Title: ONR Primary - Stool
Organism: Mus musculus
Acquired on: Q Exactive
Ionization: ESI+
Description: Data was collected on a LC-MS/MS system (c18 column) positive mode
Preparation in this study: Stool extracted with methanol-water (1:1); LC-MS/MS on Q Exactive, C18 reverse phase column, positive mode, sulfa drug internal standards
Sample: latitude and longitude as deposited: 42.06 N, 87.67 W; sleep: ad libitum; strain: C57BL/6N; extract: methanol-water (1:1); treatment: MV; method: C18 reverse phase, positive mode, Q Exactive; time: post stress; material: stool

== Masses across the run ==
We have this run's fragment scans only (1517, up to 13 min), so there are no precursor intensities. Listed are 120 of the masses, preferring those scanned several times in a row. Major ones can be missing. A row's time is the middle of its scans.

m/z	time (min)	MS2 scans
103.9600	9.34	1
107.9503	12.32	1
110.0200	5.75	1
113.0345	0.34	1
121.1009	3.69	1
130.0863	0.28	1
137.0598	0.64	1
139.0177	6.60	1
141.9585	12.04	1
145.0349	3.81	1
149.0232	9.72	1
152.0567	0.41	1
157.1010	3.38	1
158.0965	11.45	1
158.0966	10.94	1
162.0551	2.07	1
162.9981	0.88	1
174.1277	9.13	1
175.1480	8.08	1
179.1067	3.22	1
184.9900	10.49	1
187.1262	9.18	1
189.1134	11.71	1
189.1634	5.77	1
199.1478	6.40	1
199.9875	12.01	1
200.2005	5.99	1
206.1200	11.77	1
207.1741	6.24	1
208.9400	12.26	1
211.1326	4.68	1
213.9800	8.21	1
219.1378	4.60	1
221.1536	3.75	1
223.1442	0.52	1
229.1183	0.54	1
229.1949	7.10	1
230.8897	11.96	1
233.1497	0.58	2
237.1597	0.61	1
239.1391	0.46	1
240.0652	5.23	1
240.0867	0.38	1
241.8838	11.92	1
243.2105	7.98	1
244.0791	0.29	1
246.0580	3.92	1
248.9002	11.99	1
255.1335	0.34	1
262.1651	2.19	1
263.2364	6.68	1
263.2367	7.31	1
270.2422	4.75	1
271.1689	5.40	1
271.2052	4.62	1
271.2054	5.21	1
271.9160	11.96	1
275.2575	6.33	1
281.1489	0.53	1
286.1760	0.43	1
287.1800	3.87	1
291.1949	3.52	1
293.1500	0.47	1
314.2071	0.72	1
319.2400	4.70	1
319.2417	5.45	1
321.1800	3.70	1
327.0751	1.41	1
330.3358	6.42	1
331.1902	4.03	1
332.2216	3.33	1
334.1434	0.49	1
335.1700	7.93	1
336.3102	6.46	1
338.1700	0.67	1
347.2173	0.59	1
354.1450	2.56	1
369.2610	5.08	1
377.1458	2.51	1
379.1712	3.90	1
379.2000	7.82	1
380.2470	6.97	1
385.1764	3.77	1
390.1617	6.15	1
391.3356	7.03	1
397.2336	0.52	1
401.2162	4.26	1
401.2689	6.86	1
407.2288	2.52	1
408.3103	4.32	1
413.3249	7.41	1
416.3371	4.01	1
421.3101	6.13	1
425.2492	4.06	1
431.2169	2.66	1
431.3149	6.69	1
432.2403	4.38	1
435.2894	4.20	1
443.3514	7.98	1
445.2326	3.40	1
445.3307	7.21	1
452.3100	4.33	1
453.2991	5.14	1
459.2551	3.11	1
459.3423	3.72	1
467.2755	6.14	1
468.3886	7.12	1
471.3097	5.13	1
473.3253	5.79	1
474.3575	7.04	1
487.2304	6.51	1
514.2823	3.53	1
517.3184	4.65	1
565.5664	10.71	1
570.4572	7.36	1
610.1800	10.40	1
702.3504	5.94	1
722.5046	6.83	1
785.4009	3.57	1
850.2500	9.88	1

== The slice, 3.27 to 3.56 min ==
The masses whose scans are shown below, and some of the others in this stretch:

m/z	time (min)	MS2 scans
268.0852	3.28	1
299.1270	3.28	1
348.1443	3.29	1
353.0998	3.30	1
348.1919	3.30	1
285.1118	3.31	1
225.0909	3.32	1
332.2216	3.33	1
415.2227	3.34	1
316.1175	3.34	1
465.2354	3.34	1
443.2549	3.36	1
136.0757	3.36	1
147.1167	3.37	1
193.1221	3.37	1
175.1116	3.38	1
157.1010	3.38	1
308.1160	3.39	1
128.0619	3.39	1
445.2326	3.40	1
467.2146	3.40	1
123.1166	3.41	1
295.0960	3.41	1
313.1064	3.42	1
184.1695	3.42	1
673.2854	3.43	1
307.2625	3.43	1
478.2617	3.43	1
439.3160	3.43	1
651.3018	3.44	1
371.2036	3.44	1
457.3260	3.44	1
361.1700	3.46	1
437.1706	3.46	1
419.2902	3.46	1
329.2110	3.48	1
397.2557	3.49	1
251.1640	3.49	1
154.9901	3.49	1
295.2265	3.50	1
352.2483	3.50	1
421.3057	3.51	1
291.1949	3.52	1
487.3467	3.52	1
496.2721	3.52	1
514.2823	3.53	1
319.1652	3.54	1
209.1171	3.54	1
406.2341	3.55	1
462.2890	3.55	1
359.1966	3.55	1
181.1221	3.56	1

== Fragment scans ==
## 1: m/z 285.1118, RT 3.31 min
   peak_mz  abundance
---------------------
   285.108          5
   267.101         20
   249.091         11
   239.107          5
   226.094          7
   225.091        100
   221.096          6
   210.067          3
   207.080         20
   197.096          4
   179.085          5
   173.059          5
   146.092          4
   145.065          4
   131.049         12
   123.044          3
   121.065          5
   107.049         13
The ion is C17H17O4+. Estimated probability 1.00.
Peak assignments: 107.049 C7H7O+; 121.065 C8H9O+; 131.049 C9H7O+; 145.065 C10H9O+; 173.059 C11H9O2+; 179.085 C14H11+; 207.080 C15H11O+; 221.096 C16H13O+; 225.091 C15H13O2+; 239.107 C16H15O2+; 249.091 C17H13O2+; 267.101 C17H15O3+

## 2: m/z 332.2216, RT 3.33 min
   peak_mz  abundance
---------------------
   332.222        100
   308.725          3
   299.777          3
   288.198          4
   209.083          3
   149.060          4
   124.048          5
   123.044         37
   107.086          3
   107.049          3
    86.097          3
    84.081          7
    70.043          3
Best ion formula, uncertain: C20H30NO3+. Estimated probability 0.88.
Peak assignments: 84.081 C5H10N+; 86.097 C5H12N+; 107.049 C7H7O+; 107.086 C8H11+; 123.044 C7H7O2+; 149.060 C9H9O2+; 332.222 C20H30NO3+ precursor

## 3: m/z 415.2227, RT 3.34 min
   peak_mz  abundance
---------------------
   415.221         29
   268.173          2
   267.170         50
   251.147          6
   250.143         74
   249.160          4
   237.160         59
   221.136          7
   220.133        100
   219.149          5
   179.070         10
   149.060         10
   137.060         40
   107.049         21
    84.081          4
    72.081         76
Ion C23H31N2O5+, likely [M+H]+ of C23H30N2O5; structure open. Estimated probability 1.00.
Candidates for C23H30N2O5 [M+H]+, with the chance of each: COc1cc(CCC(=O)NCCCCNC(=O)CCc2ccc(O)cc2)ccc1O (in silico) (21%); something else (79%)
Peak assignments: 72.081 C4H10N+; 84.081 C5H10N+; 107.049 C7H7O+; 137.060 C8H9O2+; 149.060 C9H9O2+; 179.070 C10H11O3+; 219.149 C13H19N2O+; 220.133 C13H18NO2+; 237.160 C13H21N2O2+; 250.143 C14H20NO3+; 267.170 C14H23N2O3+; 415.221 C23H31N2O5+ precursor

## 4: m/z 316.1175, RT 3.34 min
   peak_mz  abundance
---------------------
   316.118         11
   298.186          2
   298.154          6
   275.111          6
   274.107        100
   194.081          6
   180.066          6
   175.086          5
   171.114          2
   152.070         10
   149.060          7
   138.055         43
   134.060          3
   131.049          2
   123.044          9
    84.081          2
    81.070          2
Ion C17H18NO5+, likely [M+H]+ of C17H17NO5; structure open. Estimated probability 0.92.
Peak assignments: 123.044 C7H7O2+; 138.055 C7H8NO2+; 149.060 C9H9O2+; 152.070 C8H10NO2+; 180.066 C9H10NO3+; 194.081 C10H12NO3+; 274.107 C15H16NO4+; 316.118 C17H18NO5+ precursor

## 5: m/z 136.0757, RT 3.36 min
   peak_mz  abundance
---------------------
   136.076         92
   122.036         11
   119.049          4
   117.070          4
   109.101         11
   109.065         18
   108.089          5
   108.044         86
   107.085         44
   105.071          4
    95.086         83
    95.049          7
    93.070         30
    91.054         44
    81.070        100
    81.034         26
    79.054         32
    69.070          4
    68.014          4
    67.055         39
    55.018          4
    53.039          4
The ion is C8H10NO+. Estimated probability 1.00.
Peak assignments: 53.039 C4H5+; 67.055 C5H7+; 69.070 C5H9+; 79.054 C6H7+; 81.034 C5H5O+; 81.070 C6H9+; 91.054 C7H7+; 93.070 C7H9+; 95.049 C6H7O+; 108.044 C6H6NO+; 109.065 C7H9O+; 119.049 C8H7O+; 136.076 C8H10NO+ precursor

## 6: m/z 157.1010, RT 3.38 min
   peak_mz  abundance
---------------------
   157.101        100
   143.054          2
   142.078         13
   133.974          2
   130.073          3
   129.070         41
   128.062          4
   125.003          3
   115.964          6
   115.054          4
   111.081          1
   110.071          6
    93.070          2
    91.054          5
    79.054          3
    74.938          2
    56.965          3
The ion is C12H13+. Estimated probability 1.00.
Peak assignments: 79.054 C6H7+; 91.054 C7H7+; 93.070 C7H9+; 115.054 C9H7+; 129.070 C10H9+; 142.078 C11H10+•; 157.101 C12H13+ precursor

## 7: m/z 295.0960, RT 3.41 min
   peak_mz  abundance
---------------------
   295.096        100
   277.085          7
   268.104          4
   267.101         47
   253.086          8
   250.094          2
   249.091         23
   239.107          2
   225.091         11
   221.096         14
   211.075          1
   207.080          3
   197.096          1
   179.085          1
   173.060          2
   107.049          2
The ion is C18H15O4+. Estimated probability 1.00.
Peak assignments: 107.049 C7H7O+; 207.080 C15H11O+; 221.096 C16H13O+; 225.091 C15H13O2+; 249.091 C17H13O2+; 253.086 C16H13O3+; 267.101 C17H15O3+; 277.085 C18H13O3+; 295.096 C18H15O4+ precursor

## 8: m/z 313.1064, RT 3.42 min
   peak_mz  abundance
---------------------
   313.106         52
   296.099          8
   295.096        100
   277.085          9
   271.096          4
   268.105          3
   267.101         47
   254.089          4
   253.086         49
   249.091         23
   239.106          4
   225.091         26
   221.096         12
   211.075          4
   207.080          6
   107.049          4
Ion C18H17O5+, likely [M+H]+ of C18H16O5; structure open. Estimated probability 0.90.
Peak assignments: 207.080 C15H11O+; 211.075 C14H11O2+; 221.096 C16H13O+; 225.091 C15H13O2+; 249.091 C17H13O2+; 253.086 C16H13O3+; 267.101 C17H15O3+; 271.096 C16H15O4+; 277.085 C18H13O3+; 295.096 C18H15O4+; 313.106 C18H17O5+ precursor

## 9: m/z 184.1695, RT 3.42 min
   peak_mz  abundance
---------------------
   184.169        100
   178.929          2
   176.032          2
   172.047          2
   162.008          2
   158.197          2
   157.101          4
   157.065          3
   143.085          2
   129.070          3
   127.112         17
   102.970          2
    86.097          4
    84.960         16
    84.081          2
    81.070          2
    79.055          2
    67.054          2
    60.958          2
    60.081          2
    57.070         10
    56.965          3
Ion C11H22NO+, likely [M+H]+ of C11H21NO; structure open.

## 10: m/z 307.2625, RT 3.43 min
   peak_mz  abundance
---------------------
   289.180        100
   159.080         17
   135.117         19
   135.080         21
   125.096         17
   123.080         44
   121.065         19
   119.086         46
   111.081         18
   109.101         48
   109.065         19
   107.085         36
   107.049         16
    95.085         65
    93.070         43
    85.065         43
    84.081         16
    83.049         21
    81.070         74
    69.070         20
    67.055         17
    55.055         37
Small ions: 135.117 C10H15+, 135.080 C9H11O+, 125.096 C8H13O+, 123.080 C8H11O+, 121.065 C8H9O+, 119.086 C9H11+, 111.081 C7H11O+, 109.101 C8H13+, 109.065 C7H9O+, 107.085 C8H11+, 107.049 C7H7O+, 95.085 C7H11+, 93.070 C7H9+, 85.065 C5H9O+, 84.081 C5H10N+, 83.049 C5H7O+, 81.070 C6H9+, 69.070 C5H9+, 67.055 C5H7+, 55.055 C4H7+. No confident formula. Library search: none.

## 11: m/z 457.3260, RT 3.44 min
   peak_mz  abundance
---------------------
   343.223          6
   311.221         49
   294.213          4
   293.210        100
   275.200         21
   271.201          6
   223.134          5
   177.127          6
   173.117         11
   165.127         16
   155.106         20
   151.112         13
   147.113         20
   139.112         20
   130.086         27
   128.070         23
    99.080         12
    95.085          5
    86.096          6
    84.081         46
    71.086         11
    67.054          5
Best ion formula, uncertain: C24H45N2O6+. This scan alone may not settle the call. Estimated probability 0.81.
Peak assignments: 67.054 C5H7+; 71.086 C5H11+; 84.081 C5H10N+; 86.096 C5H12N+; 95.085 C7H11+; 99.080 C6H11O+; 128.070 C6H10NO2+; 130.086 C6H12NO2+; 139.112 C9H15O+; 147.113 C6H15N2O2+; 151.112 C10H15O+; 155.106 C9H15O2+; 165.127 C11H17O+; 173.117 C9H17O3+; 177.127 C12H17O+; 223.134 C13H19O3+; 271.201 C14H27N2O3+; 293.210 C18H29O3+; 311.221 C18H31O4+; 343.223 C17H31N2O5+

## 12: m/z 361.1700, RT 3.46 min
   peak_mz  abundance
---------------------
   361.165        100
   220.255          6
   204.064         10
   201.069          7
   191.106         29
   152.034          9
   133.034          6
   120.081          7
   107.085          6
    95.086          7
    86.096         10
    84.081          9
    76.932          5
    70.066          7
Small ions: 120.081 C8H10N+, 107.085 C8H11+, 95.086 C7H11+, 86.096 C5H12N+, 84.081 C5H10N+, 70.066 C4H8N+. No confident formula. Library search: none.

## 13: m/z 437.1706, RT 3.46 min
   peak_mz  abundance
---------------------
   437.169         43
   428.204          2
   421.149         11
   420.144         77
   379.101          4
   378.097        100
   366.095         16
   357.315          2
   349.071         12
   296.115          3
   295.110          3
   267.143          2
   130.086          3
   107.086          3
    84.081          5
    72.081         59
Best ion formula, uncertain: C24H25N2O6+. Estimated probability 0.82.
Peak assignments: 72.081 C4H10N+; 84.081 C5H10N+; 349.071 C20H13O6+; 378.097 C21H16NO6+; 420.144 C24H22NO6+; 437.169 C24H25N2O6+ precursor

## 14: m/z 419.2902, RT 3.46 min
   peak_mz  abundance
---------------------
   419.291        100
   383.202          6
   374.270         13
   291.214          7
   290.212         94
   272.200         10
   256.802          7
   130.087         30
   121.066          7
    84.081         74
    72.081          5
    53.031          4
Losses from the precursor: CH3NO to 374.270. Formula candidates: C24H39N2O4+, score 0.83. Top candidate: [M+H]+ of C24H38N2O4. Assuming C24H39N2O4+: peaks explained: 374.270 C23H36NO3+, 290.212 C18H28NO2+, 272.200 C18H26NO+, 130.087 C6H12NO2+, 121.066 C8H9O+, 84.081 C5H10N+, 72.081 C4H10N+. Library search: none.

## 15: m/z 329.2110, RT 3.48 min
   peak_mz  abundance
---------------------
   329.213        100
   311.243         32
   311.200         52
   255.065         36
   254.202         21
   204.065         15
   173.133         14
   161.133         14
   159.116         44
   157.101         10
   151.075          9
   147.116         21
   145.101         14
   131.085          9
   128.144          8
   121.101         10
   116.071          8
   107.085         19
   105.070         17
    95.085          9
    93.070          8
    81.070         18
Losses from the precursor: H2O to 311.200. Small ions: 173.133 C13H17+, 161.133 C12H17+, 159.116 C12H15+, 157.101 C12H13+, 147.116 C11H15+, 145.101 C11H13+, 131.085 C10H11+, 128.144 C8H18N+, 121.101 C9H13+, 116.071 C5H10NO2+, 107.085 C8H11+, 105.070 C8H9+, 95.085 C7H11+, 93.070 C7H9+, 81.070 C6H9+. No confident formula. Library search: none.

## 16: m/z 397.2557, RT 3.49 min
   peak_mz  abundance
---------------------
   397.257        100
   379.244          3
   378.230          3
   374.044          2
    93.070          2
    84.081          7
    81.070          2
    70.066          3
Losses from the precursor: H2O to 379.244. Small ions: 93.070 C7H9+, 84.081 C5H10N+, 81.070 C6H9+, 70.066 C4H8N+. No confident formula. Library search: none.

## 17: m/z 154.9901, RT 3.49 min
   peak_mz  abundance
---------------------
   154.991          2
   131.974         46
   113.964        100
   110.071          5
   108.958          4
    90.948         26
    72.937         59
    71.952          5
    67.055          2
Reads as inorganic or metal-containing ion. Estimated probability 0.80.

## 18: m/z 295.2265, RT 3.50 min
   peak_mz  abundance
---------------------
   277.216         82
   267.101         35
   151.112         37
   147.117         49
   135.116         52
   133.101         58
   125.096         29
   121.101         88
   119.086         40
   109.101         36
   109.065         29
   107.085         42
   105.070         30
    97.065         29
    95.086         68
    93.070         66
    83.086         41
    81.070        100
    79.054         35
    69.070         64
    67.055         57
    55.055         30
Losses from the precursor: H2O to 277.216. Small ions: 151.112 C10H15O+, 147.117 C11H15+, 135.116 C10H15+, 133.101 C10H13+, 125.096 C8H13O+, 121.101 C9H13+, 119.086 C9H11+, 109.101 C8H13+, 109.065 C7H9O+, 107.085 C8H11+, 105.070 C8H9+, 97.065 C6H9O+, 95.086 C7H11+, 93.070 C7H9+, 83.086 C6H11+, 81.070 C6H9+, 79.054 C6H7+, 69.070 C5H9+, 67.055 C5H7+, 55.055 C4H7+. No confident formula. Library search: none.

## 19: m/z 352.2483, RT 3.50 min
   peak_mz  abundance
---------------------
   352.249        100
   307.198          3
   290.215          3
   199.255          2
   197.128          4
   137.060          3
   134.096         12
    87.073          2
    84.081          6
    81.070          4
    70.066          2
Best ion formula, uncertain: C20H34NO4+. Estimated probability 0.63.
Candidates for C20H30O4 [M+NH4]+, with the chance of each: 13-(1,3-benzodioxol-5-yl)tridecanoic acid, O=C(O)CCCCCCCCCCCCc1ccc2c(c1)OCO2 (11%); something else (89%)
Peak assignments: 70.066 C4H8N+; 81.070 C6H9+; 84.081 C5H10N+; 134.096 C9H12N+; 137.060 C8H9O2+; 352.249 C20H34NO4+ precursor

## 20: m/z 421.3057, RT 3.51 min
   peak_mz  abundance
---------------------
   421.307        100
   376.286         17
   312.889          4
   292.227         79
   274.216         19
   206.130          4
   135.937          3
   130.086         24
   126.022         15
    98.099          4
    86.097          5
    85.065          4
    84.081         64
Best ion formula, uncertain: C24H41N2O4+. Estimated probability 0.73.
Peak assignments: 84.081 C5H10N+; 85.065 C5H9O+; 86.097 C5H12N+; 130.086 C6H12NO2+; 274.216 C18H28NO+; 292.227 C18H30NO2+; 376.286 C23H38NO3+; 421.307 C24H41N2O4+ precursor

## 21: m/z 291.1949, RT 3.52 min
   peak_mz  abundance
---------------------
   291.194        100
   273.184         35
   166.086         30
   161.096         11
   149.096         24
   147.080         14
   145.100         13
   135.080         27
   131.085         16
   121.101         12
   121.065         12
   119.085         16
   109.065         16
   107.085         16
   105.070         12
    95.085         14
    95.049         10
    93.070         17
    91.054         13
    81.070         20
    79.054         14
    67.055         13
The ion is C18H27O3+. Estimated probability 1.00.
Peak assignments: 67.055 C5H7+; 79.054 C6H7+; 81.070 C6H9+; 91.054 C7H7+; 93.070 C7H9+; 95.049 C6H7O+; 95.085 C7H11+; 105.070 C8H9+; 107.085 C8H11+; 109.065 C7H9O+; 119.085 C9H11+; 121.065 C8H9O+; 121.101 C9H13+; 131.085 C10H11+; 135.080 C9H11O+; 145.100 C11H13+; 147.080 C10H11O+; 149.096 C10H13O+; 161.096 C11H13O+; 273.184 C18H25O2+; 291.194 C18H27O3+ precursor

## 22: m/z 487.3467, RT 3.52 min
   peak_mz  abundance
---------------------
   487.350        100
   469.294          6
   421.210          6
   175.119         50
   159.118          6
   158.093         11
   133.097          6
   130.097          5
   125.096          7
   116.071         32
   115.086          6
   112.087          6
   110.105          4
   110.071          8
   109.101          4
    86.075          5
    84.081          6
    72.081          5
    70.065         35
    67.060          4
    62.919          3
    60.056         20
Small ions: 133.097 C5H13N2O2+, 130.097 C5H12N3O+, 116.071 C5H10NO2+, 115.086 C5H11N2O+, 112.087 C5H10N3+, 110.071 C5H8N3+, 109.101 C8H13+, 84.081 C5H10N+, 72.081 C4H10N+, 70.065 C4H8N+. No confident formula. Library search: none.

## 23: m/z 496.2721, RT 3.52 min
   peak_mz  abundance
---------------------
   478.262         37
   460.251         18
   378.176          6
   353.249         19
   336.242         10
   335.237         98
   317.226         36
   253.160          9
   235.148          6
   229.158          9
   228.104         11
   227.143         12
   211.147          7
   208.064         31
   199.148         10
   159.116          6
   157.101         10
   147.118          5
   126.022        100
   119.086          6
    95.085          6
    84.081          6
Tentatively 7-oxo-taurodeoxycholate, CC(CCC(=O)NCCS(=O)(=O)O)C1CCC2C3C(=O)CC4CC(O)CCC4(C)C3CC(O)C12C or a related isomer (C26H43NO7S, [M+H-H2O]+). Estimated probability 0.52.
Candidates, with the chance of each: 7-oxo-taurodeoxycholate, CC(CCC(=O)NCCS(=O)(=O)O)C1CCC2C3C(=O)CC4CC(O)CCC4(C)C3CC(O)C12C as [M+H-H2O]+ (28%); CC(CCC(=O)NCCS(=O)(=O)O)C1CCC2C3=CCC4CC(O)CCC4(C)C3CC(=O)C21C as [M+H]+ (in silico) (9%); something else (63%)
Peak assignments: 84.081 C5H10N+; 95.085 C7H11+; 119.086 C9H11+; 126.022 C2H8NO3S+; 147.118 C11H15+; 157.101 C12H13+; 159.116 C12H15+; 199.148 C15H19+; 208.064 C7H14NO4S+; 211.147 C16H19+; 227.143 C16H19O+; 228.104 C11H18NO2S+; 229.158 C16H21O+; 235.148 C18H19+; 253.160 C18H21O+; 317.226 C24H29+; 335.237 C24H31O+; 353.249 C21H37O2S+; 460.251 C26H38NO4S+; 478.262 C26H40NO5S+

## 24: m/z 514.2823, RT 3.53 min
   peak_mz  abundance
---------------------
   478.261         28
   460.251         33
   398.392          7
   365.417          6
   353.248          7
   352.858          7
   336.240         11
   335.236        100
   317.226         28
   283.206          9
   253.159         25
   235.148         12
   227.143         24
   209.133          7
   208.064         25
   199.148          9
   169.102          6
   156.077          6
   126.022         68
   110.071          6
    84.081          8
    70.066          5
Appears at about the same time as scan 23, and together they fit one molecule, C26H43NO7S, as [M+H-H2O]+ there and [M+H]+ here. Tentatively 7-oxo-taurodeoxycholate, CC(CCC(=O)NCCS(=O)(=O)O)C1CCC2C3C(=O)CC4CC(O)CCC4(C)C3CC(O)C12C (C26H43NO7S, [M+H]+). Estimated probability 0.52.
Candidates for C26H43NO7S [M+H]+, with the chance of each: 7-oxo-taurodeoxycholate, CC(CCC(=O)NCCS(=O)(=O)O)C1CCC2C3C(=O)CC4CC(O)CCC4(C)C3CC(O)C12C (52%); something else (48%)
Peak assignments: 70.066 C4H8N+; 84.081 C5H10N+; 126.022 C2H8NO3S+; 169.102 C13H13+; 199.148 C15H19+; 208.064 C7H14NO4S+; 209.133 C16H17+; 227.143 C16H19O+; 235.148 C18H19+; 253.159 C18H21O+; 283.206 C20H27O+; 317.226 C24H29+; 335.236 C24H31O+; 353.248 C24H33O2+; 460.251 C26H38NO4S+; 478.261 C26H40NO5S+

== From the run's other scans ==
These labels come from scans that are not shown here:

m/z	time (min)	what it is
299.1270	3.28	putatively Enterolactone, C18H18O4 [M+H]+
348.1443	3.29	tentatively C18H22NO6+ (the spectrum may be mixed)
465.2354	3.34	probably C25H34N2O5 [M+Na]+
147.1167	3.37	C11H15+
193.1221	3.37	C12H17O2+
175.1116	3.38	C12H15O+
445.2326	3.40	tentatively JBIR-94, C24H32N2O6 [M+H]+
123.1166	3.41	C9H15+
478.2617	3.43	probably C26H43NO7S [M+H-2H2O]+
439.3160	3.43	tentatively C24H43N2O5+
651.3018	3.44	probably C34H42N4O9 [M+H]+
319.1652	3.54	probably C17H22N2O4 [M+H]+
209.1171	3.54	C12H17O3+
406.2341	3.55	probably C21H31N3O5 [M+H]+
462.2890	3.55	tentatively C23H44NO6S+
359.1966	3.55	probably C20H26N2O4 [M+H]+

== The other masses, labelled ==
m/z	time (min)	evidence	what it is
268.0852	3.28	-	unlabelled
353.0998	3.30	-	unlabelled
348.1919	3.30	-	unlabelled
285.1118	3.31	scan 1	C17H17O4+
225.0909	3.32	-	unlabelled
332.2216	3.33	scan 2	tentatively C20H30NO3+
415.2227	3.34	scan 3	probably C23H30N2O5 [M+H]+
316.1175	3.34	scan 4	probably C17H17NO5 [M+H]+
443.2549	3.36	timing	probably [M+H]+ of the molecule that gives 465.2354 (C25H34N2O5)
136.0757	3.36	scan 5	C8H10NO+
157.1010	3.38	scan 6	C12H13+
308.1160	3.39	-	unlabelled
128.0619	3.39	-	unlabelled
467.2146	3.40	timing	probably [M+Na]+ of the molecule that gives 445.2326 (tentatively JBIR-94)
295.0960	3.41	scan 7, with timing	probably [M+H-H2O]+ of the molecule that gives 313.1064 (C18H16O5)
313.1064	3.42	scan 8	probably C18H16O5 [M+H]+
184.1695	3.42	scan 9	probably C11H21NO [M+H]+
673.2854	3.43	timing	probably [M+Na]+ of the molecule that gives 651.3018 (C34H42N4O9)
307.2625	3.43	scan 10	unlabelled
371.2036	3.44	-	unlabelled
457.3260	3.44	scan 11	tentatively C24H45N2O6+
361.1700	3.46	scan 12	unlabelled
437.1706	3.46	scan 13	tentatively C24H25N2O6+
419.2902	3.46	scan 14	unlabelled
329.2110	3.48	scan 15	unlabelled
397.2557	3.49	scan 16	unlabelled
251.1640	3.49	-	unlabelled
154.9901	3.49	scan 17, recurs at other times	probably an inorganic or metal-containing ion (perhaps background, or a peak's tail)
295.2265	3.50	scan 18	unlabelled
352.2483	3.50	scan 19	tentatively C20H34NO4+
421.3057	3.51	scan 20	tentatively C24H41N2O4+
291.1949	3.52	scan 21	C18H27O3+
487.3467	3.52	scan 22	unlabelled
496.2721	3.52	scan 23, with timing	probably [M+H-H2O]+ of the molecule that gives 514.2823 (tentatively 7-oxo-taurodeoxycholate)
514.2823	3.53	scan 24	tentatively 7-oxo-taurodeoxycholate, C26H43NO7S [M+H]+
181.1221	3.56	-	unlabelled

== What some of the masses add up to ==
- At 3.34 min, 2 masses probably come from one molecule, C25H34N2O5: 465.2354 [M+Na]+ and 443.2549 [M+H]+.
- At 3.40 min, 2 masses probably come from one molecule, tentatively JBIR-94 (C24H32N2O6): 445.2326 [M+H]+ and 467.2146 [M+Na]+.
- At 3.42 min, 2 masses probably come from one molecule, C18H16O5: 313.1064 [M+H]+ and 295.0960 [M+H-H2O]+.
- At 3.44 min, 2 masses probably come from one molecule, C34H42N4O9: 651.3018 [M+H]+ and 673.2854 [M+Na]+.
- At 3.53 min, 2 masses probably come from one molecule, tentatively 7-oxo-taurodeoxycholate (C26H43NO7S): 514.2823 [M+H]+ and 496.2721 [M+H-H2O]+.